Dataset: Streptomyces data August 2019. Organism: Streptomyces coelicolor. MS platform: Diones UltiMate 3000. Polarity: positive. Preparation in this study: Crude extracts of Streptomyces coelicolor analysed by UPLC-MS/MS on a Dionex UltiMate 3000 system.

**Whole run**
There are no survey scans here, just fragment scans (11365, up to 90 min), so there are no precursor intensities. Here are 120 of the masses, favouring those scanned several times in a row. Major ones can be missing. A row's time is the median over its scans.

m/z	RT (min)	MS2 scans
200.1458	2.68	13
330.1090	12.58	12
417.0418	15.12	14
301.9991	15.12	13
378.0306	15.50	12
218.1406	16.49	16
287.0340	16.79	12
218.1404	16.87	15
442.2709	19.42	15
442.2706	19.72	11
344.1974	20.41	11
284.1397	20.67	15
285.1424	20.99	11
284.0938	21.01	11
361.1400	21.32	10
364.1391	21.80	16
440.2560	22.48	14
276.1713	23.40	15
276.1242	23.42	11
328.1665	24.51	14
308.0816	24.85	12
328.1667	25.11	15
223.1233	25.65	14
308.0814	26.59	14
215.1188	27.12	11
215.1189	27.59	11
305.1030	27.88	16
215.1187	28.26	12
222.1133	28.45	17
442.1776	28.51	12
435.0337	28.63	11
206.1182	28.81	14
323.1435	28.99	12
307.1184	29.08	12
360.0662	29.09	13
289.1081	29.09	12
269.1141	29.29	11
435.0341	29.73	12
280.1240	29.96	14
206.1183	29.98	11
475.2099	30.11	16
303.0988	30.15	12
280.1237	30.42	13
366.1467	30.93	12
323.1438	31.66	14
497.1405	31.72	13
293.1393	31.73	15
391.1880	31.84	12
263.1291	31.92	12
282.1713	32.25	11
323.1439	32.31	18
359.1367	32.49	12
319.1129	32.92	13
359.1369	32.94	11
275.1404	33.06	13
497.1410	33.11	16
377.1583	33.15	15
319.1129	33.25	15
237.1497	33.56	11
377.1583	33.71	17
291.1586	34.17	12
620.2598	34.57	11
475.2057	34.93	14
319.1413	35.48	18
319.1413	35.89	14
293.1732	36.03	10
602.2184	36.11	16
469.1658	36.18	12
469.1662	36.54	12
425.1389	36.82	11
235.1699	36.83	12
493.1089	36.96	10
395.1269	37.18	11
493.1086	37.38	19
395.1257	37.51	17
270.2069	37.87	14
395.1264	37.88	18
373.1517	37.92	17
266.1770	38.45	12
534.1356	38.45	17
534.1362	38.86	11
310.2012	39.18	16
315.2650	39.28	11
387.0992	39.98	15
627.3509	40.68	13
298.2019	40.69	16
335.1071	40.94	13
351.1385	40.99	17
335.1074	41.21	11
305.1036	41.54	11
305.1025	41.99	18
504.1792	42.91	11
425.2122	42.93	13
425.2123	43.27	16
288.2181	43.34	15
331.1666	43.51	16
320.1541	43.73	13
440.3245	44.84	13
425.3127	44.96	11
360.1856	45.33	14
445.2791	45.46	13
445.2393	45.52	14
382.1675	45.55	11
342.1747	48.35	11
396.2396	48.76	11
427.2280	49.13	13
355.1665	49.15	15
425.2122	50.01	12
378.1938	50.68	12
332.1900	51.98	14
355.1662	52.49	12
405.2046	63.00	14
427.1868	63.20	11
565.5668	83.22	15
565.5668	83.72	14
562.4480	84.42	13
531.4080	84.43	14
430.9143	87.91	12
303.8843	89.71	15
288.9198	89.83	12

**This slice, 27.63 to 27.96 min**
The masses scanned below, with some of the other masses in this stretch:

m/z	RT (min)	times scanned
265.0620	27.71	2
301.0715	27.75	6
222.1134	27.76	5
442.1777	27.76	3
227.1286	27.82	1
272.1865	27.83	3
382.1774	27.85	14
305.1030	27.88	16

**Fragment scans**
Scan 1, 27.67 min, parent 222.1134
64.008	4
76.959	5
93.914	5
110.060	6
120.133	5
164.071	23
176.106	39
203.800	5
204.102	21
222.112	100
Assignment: Assigned product ions: 204.102 C12H14NO2+, 176.106 C11H14NO+, 164.071 C9H10NO2+, 110.060 C6H8NO+. C12H16NO3+; most likely C12H15NO3 as [M+H]+. No structure assigned.

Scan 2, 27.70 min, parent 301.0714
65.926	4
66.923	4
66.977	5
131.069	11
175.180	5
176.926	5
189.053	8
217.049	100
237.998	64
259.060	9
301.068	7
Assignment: The ion is C16H13O6+.

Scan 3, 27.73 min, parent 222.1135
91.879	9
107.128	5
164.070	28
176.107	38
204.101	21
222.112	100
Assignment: Assigned ions: 204.101 C12H14NO2+, 176.107 C11H14NO+, 164.070 C9H10NO2+. C12H16NO3+; most likely C12H15NO3 as [M+H]+. No structure assigned.

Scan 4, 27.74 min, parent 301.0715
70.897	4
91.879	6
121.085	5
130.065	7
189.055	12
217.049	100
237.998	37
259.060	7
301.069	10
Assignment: Assigned ions: 259.060 C14H11O5+, 217.049 C12H9O4+, 189.055 C11H9O3+. The ion is C16H13O6+.

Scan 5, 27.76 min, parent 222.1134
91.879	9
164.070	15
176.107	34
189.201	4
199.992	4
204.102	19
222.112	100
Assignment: C12H16NO3+; most likely C12H15NO3 as [M+H]+. No structure assigned.

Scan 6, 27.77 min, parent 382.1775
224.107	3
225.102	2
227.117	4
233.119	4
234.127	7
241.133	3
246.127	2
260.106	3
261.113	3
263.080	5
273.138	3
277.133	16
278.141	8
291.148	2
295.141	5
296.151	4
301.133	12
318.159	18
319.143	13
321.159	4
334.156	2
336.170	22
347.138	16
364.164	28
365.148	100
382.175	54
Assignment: Assigned product ions: 365.148 C21H21N2O4+, 364.164 C21H22N3O3+, 347.138 C21H19N2O3+, 336.170 C20H22N3O2+, 318.159 C20H20N3O+, 277.133 C18H17N2O+. C21H24N3O4+; most likely C21H23N3O4 as [M+H]+. No structure assigned.

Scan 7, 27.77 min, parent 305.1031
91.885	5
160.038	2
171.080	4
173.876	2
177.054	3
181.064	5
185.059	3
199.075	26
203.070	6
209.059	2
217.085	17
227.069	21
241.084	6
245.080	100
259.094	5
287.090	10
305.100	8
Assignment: C16H17O6+; most likely C16H16O6 as [M+H]+. No structure assigned.
Ranked candidates for C16H16O6 [M+H]+: CC1(O)OC(CC(=O)O)CC2=Cc3cccc(O)c3C(=O)C21: 10% | none of these: 90%

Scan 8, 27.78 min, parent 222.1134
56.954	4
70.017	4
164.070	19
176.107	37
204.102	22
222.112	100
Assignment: C12H16NO3+; most likely C12H15NO3 as [M+H]+. No structure assigned.

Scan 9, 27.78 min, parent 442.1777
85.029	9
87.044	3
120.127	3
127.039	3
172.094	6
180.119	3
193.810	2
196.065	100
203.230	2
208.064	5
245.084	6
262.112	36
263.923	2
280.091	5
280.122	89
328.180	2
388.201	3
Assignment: Precursor loses C6H10O5 to 280.122, C6H12O6 to 262.112. Low-mass fragments fit 85.029 C4H5O2+.

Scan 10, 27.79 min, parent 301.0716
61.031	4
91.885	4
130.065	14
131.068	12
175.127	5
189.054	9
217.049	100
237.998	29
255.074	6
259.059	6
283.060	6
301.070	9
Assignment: The ion is C16H13O6+. This scan alone may not settle the call.

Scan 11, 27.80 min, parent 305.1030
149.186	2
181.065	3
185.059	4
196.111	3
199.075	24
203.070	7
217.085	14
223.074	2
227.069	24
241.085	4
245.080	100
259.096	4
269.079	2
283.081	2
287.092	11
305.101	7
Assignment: C16H17O6+; most likely C16H16O6 as [M+H]+. No structure assigned.
Ranked candidates for C16H16O6 [M+H]+: CC1(O)OC(CC(=O)O)CC2=Cc3cccc(O)c3C(=O)C21: 10% | none of these: 90%

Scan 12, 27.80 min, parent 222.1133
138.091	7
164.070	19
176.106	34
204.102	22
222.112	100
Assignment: C12H16NO3+; most likely C12H15NO3 as [M+H]+. No structure assigned.

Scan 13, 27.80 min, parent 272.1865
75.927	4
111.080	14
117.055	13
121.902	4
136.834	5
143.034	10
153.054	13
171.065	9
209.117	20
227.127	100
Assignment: Peaks explained: 227.127 C12H19O4+, 209.117 C12H17O3+. The ion is C14H26NO4+.

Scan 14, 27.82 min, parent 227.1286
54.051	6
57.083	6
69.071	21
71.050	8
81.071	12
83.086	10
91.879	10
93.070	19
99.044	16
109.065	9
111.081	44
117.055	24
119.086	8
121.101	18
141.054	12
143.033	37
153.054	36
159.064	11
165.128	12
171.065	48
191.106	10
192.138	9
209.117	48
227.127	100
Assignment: The ion is C12H19O4+.

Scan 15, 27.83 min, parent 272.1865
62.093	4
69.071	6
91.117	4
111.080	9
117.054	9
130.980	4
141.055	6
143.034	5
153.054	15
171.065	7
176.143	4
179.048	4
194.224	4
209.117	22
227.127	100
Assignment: The ion is C14H26NO4+.

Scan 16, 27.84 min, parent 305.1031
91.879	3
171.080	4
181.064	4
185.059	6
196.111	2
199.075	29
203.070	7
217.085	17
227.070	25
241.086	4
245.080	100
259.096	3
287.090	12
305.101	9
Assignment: Peaks explained: 245.080 C14H13O4+, 227.070 C14H11O3+, 199.075 C13H11O2+. C16H17O6+; most likely C16H16O6 as [M+H]+. No structure assigned.
Ranked candidates for C16H16O6 [M+H]+: CC1(O)OC(CC(=O)O)CC2=Cc3cccc(O)c3C(=O)C21: 10% | none of these: 90%

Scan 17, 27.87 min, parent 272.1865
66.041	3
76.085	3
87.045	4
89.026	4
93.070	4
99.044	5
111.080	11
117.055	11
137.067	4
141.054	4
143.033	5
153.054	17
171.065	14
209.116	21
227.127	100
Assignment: Fragment formulas: 227.127 C12H19O4+, 209.116 C12H17O3+, 171.065 C8H11O4+, 111.080 C7H11O+. The ion is C14H26NO4+.

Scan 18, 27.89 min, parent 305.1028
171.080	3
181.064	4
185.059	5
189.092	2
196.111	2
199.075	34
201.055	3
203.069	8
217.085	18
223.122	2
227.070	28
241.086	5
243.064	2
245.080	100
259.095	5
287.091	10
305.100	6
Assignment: C16H17O6+; most likely C16H16O6 as [M+H]+. No structure assigned.
Ranked candidates for C16H16O6 [M+H]+: CC1(O)OC(CC(=O)O)CC2=Cc3cccc(O)c3C(=O)C21: 10% | none of these: 90%

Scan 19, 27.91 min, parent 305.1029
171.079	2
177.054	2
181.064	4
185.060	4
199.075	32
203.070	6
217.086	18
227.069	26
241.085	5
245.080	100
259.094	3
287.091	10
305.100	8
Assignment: C16H17O6+; most likely C16H16O6 as [M+H]+. No structure assigned.
Ranked candidates for C16H16O6 [M+H]+: CC1(O)OC(CC(=O)O)CC2=Cc3cccc(O)c3C(=O)C21: 10% | none of these: 90%

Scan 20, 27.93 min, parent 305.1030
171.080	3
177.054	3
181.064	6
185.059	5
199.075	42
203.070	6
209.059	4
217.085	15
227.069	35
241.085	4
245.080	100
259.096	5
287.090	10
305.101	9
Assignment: Assigned ions: 287.090 C16H15O5+, 245.080 C14H13O4+, 227.069 C14H11O3+, 217.085 C13H13O3+, 203.070 C12H11O3+, 199.075 C13H11O2+. C16H17O6+; most likely C16H16O6 as [M+H]+. No structure assigned.
Ranked candidates for C16H16O6 [M+H]+: CC1(O)OC(CC(=O)O)CC2=Cc3cccc(O)c3C(=O)C21: 10% | none of these: 90%

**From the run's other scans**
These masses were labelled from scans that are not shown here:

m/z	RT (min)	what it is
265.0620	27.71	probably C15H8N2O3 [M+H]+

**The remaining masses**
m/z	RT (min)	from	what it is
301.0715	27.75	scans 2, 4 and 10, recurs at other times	C16H13O6+ (perhaps background, or a peak's tail)
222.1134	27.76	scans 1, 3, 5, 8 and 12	probably C12H15NO3 [M+H]+
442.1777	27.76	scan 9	unassigned
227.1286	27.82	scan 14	C12H19O4+
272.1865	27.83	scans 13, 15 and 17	C14H26NO4+
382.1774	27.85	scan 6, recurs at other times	probably C21H23N3O4 [M+H]+ (perhaps background, or a peak's tail)
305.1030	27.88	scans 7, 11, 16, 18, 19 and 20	probably C16H16O6 [M+H]+